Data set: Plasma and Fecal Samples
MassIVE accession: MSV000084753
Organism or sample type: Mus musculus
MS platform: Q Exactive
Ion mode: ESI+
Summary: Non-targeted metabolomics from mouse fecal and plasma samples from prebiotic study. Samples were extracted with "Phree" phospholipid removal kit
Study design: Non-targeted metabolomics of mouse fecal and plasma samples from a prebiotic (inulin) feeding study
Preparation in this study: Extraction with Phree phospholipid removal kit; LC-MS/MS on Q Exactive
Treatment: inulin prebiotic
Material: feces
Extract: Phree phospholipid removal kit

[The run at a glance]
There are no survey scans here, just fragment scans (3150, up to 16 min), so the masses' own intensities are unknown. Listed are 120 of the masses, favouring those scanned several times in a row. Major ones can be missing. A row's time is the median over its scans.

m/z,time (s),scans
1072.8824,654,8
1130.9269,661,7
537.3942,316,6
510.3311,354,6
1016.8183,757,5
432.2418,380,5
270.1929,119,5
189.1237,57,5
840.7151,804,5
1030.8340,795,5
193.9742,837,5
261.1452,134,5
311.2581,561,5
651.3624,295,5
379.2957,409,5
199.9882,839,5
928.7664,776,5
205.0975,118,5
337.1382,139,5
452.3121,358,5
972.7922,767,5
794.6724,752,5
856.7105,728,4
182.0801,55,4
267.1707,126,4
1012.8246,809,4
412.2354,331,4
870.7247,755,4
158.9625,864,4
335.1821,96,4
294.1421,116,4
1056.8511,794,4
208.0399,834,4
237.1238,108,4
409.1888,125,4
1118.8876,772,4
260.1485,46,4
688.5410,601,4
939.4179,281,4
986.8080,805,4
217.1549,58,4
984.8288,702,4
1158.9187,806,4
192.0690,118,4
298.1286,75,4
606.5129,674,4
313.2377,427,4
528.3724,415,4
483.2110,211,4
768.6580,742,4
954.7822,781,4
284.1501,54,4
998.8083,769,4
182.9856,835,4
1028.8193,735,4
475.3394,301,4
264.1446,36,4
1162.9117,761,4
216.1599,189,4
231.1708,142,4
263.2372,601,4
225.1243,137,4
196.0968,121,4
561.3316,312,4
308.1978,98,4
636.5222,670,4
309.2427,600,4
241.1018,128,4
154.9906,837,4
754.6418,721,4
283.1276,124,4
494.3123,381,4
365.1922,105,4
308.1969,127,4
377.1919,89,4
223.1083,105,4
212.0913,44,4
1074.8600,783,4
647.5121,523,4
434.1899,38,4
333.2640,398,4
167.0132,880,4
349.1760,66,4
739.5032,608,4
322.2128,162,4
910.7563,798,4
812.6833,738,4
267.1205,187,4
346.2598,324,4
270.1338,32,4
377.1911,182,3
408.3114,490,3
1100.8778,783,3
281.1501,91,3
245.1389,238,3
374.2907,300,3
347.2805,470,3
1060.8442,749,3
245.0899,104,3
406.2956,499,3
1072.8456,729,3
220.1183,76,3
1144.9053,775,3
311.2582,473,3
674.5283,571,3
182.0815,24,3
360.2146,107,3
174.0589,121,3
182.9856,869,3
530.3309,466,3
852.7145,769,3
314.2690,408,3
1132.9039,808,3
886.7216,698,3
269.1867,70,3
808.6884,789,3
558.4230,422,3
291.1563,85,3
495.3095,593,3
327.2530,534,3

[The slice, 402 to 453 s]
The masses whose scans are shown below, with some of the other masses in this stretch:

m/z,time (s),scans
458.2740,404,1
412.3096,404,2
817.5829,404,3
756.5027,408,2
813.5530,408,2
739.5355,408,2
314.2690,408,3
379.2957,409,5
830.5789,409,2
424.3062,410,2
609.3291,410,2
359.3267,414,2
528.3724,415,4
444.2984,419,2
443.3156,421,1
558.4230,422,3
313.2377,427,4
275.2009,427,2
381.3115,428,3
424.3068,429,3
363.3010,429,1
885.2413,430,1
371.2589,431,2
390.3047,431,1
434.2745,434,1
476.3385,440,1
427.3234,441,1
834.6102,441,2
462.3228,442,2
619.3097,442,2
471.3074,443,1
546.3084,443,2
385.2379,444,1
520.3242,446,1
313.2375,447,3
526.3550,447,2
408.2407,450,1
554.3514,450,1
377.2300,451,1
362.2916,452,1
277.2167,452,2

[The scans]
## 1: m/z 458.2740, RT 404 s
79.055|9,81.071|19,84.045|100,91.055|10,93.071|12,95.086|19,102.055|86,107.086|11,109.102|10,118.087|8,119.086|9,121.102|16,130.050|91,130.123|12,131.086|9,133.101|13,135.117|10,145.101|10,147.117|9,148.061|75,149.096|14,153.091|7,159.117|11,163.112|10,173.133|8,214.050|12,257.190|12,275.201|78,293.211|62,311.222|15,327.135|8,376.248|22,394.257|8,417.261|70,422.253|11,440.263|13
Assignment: Ion formula probably C23H40NO8+.
Annotated peaks: 79.055 C6H7+ | 81.071 C6H9+ | 84.045 C4H6NO+ | 91.055 C7H7+ | 93.071 C7H9+ | 95.086 C7H11+ | 102.055 C4H8NO2+ | 107.086 C8H11+ | 109.102 C8H13+ | 118.087 C5H12NO2+ | 119.086 C9H11+ | 121.102 C9H13+ | 130.050 C5H8NO3+ | 130.123 C7H16NO+ | 131.086 C10H11+ | 133.101 C10H13+ | 135.117 C10H15+ | 145.101 C11H13+ | 147.117 C11H15+ | 148.061 C5H10NO4+ | 149.096 C10H13O+ | 153.091 C9H13O2+ | 159.117 C12H15+ | 163.112 C11H15O+ | 173.133 C13H17+ | 214.050 C12H8NO3+ | 275.201 C18H27O2+ | 293.211 C18H29O3+ | 311.222 C18H31O4+ | 376.248 C22H34NO4+ | 422.253 C23H36NO6+

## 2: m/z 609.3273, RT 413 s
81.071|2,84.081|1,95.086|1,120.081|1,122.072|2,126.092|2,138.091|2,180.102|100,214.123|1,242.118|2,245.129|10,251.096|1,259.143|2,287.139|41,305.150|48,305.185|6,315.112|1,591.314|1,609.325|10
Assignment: Ion formula probably C33H45N4O7+. Likely class: Tetrapyrroles and derivatives.
Annotated peaks: 180.102 C10H14NO2+ | 245.129 C14H17N2O2+ | 287.139 C16H19N2O3+ | 305.150 C16H21N2O4+ | 305.185 C17H25N2O3+ | 609.325 C33H45N4O7+ precursor

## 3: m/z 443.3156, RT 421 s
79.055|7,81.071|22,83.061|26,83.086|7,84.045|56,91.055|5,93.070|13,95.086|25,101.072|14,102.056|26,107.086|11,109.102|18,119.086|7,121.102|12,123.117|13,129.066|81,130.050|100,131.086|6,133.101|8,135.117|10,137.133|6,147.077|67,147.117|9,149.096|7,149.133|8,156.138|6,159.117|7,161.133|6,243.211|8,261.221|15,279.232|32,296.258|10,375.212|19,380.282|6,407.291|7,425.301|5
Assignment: By mass alone: 161.133 C12H17+, 159.117 C12H15+, 149.133 C11H17+, 147.117 C11H15+, 147.077 C5H11N2O3+, 137.133 C10H17+, 135.117 C10H15+, 133.101 C10H13+, 131.086 C10H11+, 130.050 C5H8NO3+, 129.066 C5H9N2O2+, 123.117 C9H15+, 121.102 C9H13+, 119.086 C9H11+, 109.102 C8H13+, 107.086 C8H11+, 102.056 C4H8NO2+, 101.072 C4H9N2O+, 95.086 C7H11+, 93.070 C7H9+, 91.055 C7H7+, 84.045 C4H6NO+, 83.086 C6H11+, 83.061 C4H7N2+, 81.071 C6H9+, 79.055 C6H7+. Possible markers: 84.045 (glutamate or glutamine fragment). No confident formula. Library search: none.

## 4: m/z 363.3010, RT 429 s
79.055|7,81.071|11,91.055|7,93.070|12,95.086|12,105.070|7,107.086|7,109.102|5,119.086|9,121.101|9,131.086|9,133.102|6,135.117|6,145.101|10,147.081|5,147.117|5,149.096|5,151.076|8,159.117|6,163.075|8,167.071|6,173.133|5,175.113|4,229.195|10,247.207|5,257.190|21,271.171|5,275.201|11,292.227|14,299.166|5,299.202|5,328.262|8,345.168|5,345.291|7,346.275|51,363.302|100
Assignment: Composition C22H39N2O2+; not identified further.
Annotated peaks: 79.055 C6H7+ | 81.071 C6H9+ | 91.055 C7H7+ | 93.070 C7H9+ | 95.086 C7H11+ | 105.070 C8H9+ | 107.086 C8H11+ | 109.102 C8H13+ | 119.086 C9H11+ | 121.101 C9H13+ | 131.086 C10H11+ | 133.102 C10H13+ | 135.117 C10H15+ | 145.101 C11H13+ | 147.081 C10H11O+ | 147.117 C11H15+ | 149.096 C10H13O+ | 151.076 C9H11O2+ | 159.117 C12H15+ | 163.075 C10H11O2+ | 173.133 C13H17+ | 175.113 C12H15O+ | 229.195 C17H25+ | 247.207 C17H27O+ | 275.201 C18H27O2+ | 292.227 C18H30NO2+ | 345.291 C22H37N2O+ | 346.275 C22H36NO2+ | 363.302 C22H39N2O2+ precursor

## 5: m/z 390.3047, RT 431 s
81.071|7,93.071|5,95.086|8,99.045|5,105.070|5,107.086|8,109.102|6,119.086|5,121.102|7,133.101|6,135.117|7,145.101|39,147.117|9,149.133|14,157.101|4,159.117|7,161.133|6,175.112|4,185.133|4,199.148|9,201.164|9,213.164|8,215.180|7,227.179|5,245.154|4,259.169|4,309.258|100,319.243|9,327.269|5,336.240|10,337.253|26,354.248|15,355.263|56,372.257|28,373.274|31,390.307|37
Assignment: By mass alone: 161.133 C12H17+, 159.117 C12H15+, 149.133 C11H17+, 147.117 C11H15+, 145.101 C11H13+, 135.117 C10H15+, 133.101 C10H13+, 121.102 C9H13+, 119.086 C9H11+, 109.102 C8H13+, 107.086 C8H11+, 105.070 C8H9+, 95.086 C7H11+, 81.071 C6H9+. No confident formula. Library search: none.

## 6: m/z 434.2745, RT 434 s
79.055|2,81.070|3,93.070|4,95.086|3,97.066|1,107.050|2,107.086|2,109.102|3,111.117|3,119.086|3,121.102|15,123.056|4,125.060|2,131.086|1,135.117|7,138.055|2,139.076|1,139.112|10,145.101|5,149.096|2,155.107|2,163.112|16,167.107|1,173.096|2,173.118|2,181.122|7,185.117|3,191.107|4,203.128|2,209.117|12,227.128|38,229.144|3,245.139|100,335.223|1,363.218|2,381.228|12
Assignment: C21H40NO8+; most likely C21H36O8 as [M+NH4]+. No structure assigned.
Annotated peaks: 121.102 C9H13+ | 135.117 C10H15+ | 139.112 C9H15O+ | 145.101 C11H13+ | 163.112 C11H15O+ | 181.122 C11H17O2+ | 191.107 C12H15O2+ | 209.117 C12H17O3+ | 227.128 C12H19O4+ | 245.139 C12H21O5+ | 381.228 C21H33O6+

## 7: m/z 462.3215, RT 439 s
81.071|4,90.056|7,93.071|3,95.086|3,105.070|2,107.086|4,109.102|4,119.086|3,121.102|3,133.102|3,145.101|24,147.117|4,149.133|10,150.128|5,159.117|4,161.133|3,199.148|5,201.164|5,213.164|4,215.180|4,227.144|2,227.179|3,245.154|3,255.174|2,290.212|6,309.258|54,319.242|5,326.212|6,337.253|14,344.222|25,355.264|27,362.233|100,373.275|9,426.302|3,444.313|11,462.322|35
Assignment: C27H44NO5+; most likely C27H43NO5 as [M+H]+. No structure assigned. Likely class: Steroids and steroid derivatives.
Annotated peaks: 90.056 C3H8NO2+ | 145.101 C11H13+ | 147.117 C11H15+ | 149.133 C11H17+ | 150.128 C10H16N+ | 199.148 C15H19+ | 201.164 C15H21+ | 213.164 C16H21+ | 290.212 C18H28NO2+ | 309.258 C23H33+ | 319.242 C24H31+ | 337.253 C24H33O+ | 344.222 C21H30NO3+ | 355.264 C24H35O2+ | 362.233 C21H32NO4+ | 373.275 C24H37O3+ | 444.313 C27H42NO4+ | 462.322 C27H44NO5+ precursor

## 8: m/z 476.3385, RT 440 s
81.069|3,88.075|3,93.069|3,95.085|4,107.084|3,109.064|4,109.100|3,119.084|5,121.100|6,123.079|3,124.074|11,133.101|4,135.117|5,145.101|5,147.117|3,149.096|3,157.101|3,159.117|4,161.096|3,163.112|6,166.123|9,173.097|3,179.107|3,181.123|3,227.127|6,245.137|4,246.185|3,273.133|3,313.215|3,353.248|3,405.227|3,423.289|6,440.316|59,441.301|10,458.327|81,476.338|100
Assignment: C28H46NO5+; most likely C28H45NO5 as [M+H]+. No structure assigned.
Annotated peaks: 133.101 C10H13+ | 135.117 C10H15+ | 145.101 C11H13+ | 159.117 C12H15+ | 163.112 C11H15O+ | 166.123 C10H16NO+ | 179.107 C11H15O2+ | 313.215 C21H29O2+ | 423.289 C28H39O3+ | 440.316 C28H42NO3+ | 441.301 C28H41O4+ | 458.327 C28H44NO4+ | 476.338 C28H46NO5+ precursor

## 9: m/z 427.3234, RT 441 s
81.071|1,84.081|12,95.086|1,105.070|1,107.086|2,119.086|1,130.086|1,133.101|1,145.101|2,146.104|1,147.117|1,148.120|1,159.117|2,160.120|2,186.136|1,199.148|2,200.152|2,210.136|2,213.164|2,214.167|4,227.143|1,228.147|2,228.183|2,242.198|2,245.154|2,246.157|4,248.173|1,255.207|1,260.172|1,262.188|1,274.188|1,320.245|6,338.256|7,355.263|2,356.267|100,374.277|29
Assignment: Ion formula probably C24H44NO5+. What was isolated is the M+1 isotope of that ion.

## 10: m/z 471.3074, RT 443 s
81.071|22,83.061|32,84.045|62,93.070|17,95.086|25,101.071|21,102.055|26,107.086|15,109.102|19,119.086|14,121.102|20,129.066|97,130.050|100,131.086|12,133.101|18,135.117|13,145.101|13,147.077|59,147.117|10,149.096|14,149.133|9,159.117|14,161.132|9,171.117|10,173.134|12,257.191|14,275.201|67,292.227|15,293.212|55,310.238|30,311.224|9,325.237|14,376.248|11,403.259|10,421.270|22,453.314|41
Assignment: Ion formula probably C24H43N2O7+. Likely class: Carboxylic acids and derivatives.
Annotated peaks: 81.071 C6H9+ | 83.061 C4H7N2+ | 84.045 C4H6NO+ | 93.070 C7H9+ | 95.086 C7H11+ | 101.071 C4H9N2O+ | 102.055 C4H8NO2+ | 107.086 C8H11+ | 109.102 C8H13+ | 119.086 C9H11+ | 121.102 C9H13+ | 129.066 C5H9N2O2+ | 130.050 C5H8NO3+ | 131.086 C10H11+ | 133.101 C10H13+ | 135.117 C10H15+ | 145.101 C11H13+ | 147.077 C5H11N2O3+ | 147.117 C11H15+ | 149.096 C10H13O+ | 149.133 C11H17+ | 159.117 C12H15+ | 161.132 C12H17+ | 171.117 C13H15+ | 173.134 C13H17+ | 257.191 C18H25O+ | 275.201 C18H27O2+ | 292.227 C18H30NO2+ | 293.212 C18H29O3+ | 310.238 C18H32NO3+ | 311.224 C18H31O4+ | 325.237 C19H33O4+ | 376.248 C22H34NO4+ | 403.259 C23H35N2O4+ | 421.270 C23H37N2O5+

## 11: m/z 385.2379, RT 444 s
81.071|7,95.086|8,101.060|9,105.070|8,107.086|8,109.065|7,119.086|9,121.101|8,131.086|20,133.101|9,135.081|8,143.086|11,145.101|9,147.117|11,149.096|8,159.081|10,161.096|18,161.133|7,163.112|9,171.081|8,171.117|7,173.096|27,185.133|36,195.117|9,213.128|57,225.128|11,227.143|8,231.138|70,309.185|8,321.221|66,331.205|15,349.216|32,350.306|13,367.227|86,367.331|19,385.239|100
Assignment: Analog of Canrenoic acid (CC12CCC(=O)C=C1C=CC1C2CCC2(C)C1CCC2(O)CCC(=O)O); mass difference +26.0157, +C2H2. (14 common, 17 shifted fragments) So [M+H]+ of C24H32O4. The scaffold is a hypothesis.
Annotated peaks: 95.086 C7H11+ | 105.070 C8H9+ | 107.086 C8H11+ | 109.065 C7H9O+ | 119.086 C9H11+ | 121.101 C9H13+ | 131.086 C10H11+ | 133.101 C10H13+ | 143.086 C11H11+ | 145.101 C11H13+ | 147.117 C11H15+ | 149.096 C10H13O+ | 159.081 C11H11O+ | 161.096 C11H13O+ | 163.112 C11H15O+ | 171.117 C13H15+ | 173.096 C12H13O+ | 185.133 C14H17+ | 195.117 C15H15+ | 213.128 C15H17O+ | 225.128 C16H17O+ | 227.143 C16H19O+ | 231.138 C15H19O2+ | 309.185 C21H25O2+ | 321.221 C23H29O+ | 331.205 C24H27O+ | 349.216 C24H29O2+ | 367.227 C24H31O3+ | 385.239 C24H33O4+ precursor

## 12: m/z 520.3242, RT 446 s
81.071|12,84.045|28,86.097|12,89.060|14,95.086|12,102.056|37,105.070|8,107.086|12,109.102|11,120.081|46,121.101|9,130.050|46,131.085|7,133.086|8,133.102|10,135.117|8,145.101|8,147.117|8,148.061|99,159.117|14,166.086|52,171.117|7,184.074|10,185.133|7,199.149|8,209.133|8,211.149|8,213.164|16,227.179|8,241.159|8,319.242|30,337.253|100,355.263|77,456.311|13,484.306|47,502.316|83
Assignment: Composition C29H46NO7+; not identified further. Likely class: Steroids and steroid derivatives.
Annotated peaks: 81.071 C6H9+ | 84.045 C4H6NO+ | 86.097 C5H12N+ | 95.086 C7H11+ | 102.056 C4H8NO2+ | 105.070 C8H9+ | 107.086 C8H11+ | 109.102 C8H13+ | 120.081 C8H10N+ | 121.101 C9H13+ | 130.050 C5H8NO3+ | 131.085 C10H11+ | 133.102 C10H13+ | 135.117 C10H15+ | 145.101 C11H13+ | 147.117 C11H15+ | 148.061 C5H10NO4+ | 159.117 C12H15+ | 166.086 C9H12NO2+ | 171.117 C13H15+ | 185.133 C14H17+ | 199.149 C15H19+ | 209.133 C16H17+ | 211.149 C16H19+ | 213.164 C16H21+ | 227.179 C17H23+ | 241.159 C17H21O+ | 337.253 C24H33O+ | 355.263 C24H35O2+ | 456.311 C28H42NO4+ | 484.306 C29H42NO5+ | 502.316 C29H44NO6+

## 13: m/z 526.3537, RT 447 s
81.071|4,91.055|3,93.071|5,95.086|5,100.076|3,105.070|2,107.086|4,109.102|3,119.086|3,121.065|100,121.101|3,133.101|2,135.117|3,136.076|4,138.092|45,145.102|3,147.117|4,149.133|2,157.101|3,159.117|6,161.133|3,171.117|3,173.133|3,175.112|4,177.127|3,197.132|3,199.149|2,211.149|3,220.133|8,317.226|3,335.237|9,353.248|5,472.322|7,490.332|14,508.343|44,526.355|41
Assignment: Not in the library, but it fragments like a known compound (CC(CCC(=O)O)C1CCC2C3C(O)CC4CC(NCCc5ccc(O)cc5)CCC4(C)C3CC(O)C12C) offset by -2.0157 = -H2. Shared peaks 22, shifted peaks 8. Formula C32H47NO5, [M+H]+. Treat the relationship as a lead only.
Annotated peaks: 81.071 C6H9+ | 91.055 C7H7+ | 93.071 C7H9+ | 95.086 C7H11+ | 105.070 C8H9+ | 107.086 C8H11+ | 109.102 C8H13+ | 119.086 C9H11+ | 121.065 C8H9O+ | 121.101 C9H13+ | 133.101 C10H13+ | 135.117 C10H15+ | 136.076 C8H10NO+ | 138.092 C8H12NO+ | 145.102 C11H13+ | 147.117 C11H15+ | 157.101 C12H13+ | 159.117 C12H15+ | 161.133 C12H17+ | 171.117 C13H15+ | 173.133 C13H17+ | 197.132 C15H17+ | 199.149 C15H19+ | 211.149 C16H19+ | 353.248 C24H33O2+ | 508.343 C32H46NO4+ | 526.355 C32H48NO5+ precursor

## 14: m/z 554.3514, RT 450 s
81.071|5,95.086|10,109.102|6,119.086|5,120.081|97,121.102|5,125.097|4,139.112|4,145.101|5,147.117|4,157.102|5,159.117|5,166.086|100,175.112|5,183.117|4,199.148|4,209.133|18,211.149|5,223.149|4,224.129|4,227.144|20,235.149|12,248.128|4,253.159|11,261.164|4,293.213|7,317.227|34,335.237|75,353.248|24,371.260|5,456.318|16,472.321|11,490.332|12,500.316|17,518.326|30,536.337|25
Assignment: Level 3: related to the [M+H]+ ion of Phe-gMCA, CC(CCC(=O)NC(Cc1ccccc1)C(=O)O)C1CCC2C3C(O)C(O)C4CC(O)CCC4(C)C3CCC12C, with -H2 (-2.0157 Da). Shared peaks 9, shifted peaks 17. Likely C33H47NO6, observed as [M+H]+. Likely change: two fewer hydrogens (one more ring or double bond). Treat the relationship as a lead only.
Annotated peaks: 81.071 C6H9+ | 95.086 C7H11+ | 109.102 C8H13+ | 119.086 C9H11+ | 120.081 C8H10N+ | 121.102 C9H13+ | 145.101 C11H13+ | 147.117 C11H15+ | 157.102 C12H13+ | 159.117 C12H15+ | 166.086 C9H12NO2+ | 175.112 C12H15O+ | 183.117 C14H15+ | 199.148 C15H19+ | 209.133 C16H17+ | 211.149 C16H19+ | 223.149 C17H19+ | 227.144 C16H19O+ | 235.149 C18H19+ | 248.128 C14H18NO3+ | 317.227 C24H29+ | 335.237 C24H31O+ | 353.248 C24H33O2+ | 472.321 C32H42NO2+ | 500.316 C33H42NO3+ | 518.326 C33H44NO4+ | 536.337 C33H46NO5+

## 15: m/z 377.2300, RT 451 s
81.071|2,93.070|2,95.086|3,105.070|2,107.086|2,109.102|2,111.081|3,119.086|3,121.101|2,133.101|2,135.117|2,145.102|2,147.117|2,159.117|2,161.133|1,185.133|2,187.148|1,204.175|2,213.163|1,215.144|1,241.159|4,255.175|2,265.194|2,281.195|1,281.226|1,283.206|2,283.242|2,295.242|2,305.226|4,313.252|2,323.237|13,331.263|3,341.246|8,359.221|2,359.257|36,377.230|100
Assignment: Ion formula probably C20H34NaO5+.

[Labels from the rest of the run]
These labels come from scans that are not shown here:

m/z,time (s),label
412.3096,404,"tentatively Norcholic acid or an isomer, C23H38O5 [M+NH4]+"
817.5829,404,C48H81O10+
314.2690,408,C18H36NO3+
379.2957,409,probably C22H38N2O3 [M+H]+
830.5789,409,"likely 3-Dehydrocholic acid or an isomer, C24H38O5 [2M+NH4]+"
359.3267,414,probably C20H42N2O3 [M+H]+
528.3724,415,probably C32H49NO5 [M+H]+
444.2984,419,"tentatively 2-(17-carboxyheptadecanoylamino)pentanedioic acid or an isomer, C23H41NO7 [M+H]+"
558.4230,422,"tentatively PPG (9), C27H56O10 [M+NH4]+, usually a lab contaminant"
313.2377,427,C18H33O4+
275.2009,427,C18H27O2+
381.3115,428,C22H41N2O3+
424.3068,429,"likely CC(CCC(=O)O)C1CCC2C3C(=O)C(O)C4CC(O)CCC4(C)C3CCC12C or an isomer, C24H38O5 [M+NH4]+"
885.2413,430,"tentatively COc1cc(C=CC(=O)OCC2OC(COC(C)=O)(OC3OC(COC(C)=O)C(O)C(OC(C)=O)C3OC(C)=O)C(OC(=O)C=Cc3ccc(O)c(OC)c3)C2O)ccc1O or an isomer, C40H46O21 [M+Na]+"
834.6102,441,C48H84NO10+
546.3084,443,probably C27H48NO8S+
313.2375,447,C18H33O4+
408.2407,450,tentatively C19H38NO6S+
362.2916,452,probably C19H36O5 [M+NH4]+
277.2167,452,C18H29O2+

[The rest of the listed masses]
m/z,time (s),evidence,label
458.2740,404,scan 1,tentatively C23H40NO8+
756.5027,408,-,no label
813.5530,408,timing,probably [2M+H]+ of the molecule that gives 830.5789 (likely 3-Dehydrocholic acid or an isomer)
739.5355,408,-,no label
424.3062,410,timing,probably [M+NH4]+ of the molecule that gives 830.5789 (likely 3-Dehydrocholic acid or an isomer)
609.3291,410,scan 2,tentatively C33H45N4O7+
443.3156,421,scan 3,no label
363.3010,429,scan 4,C22H39N2O2+
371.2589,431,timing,probably [M+H-2H2O]+ of the molecule that gives 424.3068 (C24H38O5)
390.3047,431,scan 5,no label
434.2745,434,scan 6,probably C21H36O8 [M+NH4]+
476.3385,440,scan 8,probably C28H45NO5 [M+H]+
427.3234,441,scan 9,perhaps an isotope peak of C24H44NO5+
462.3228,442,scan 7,probably C27H43NO5 [M+H]+
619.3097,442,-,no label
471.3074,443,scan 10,tentatively C24H43N2O7+
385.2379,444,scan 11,probably C24H32O4 [M+H]+
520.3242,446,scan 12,C29H46NO7+
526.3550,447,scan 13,probably C32H47NO5 [M+H]+
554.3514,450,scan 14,probably C33H47NO6 [M+H]+
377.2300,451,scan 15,tentatively C20H34NaO5+

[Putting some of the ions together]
- At 409 s, 3 masses probably come from one molecule, likely 3-Dehydrocholic acid or an isomer (C24H38O5): 830.5789 [2M+NH4]+, 424.3062 [M+NH4]+ and 813.5530 [2M+H]+.
- At 429 s, 2 masses probably come from one molecule, likely CC(CCC(=O)O)C1CCC2C3C(=O)C(O)C4CC(O)CCC4(C)C3CCC12C or an isomer (C24H38O5): 424.3068 [M+NH4]+ and 371.2589 [M+H-2H2O]+.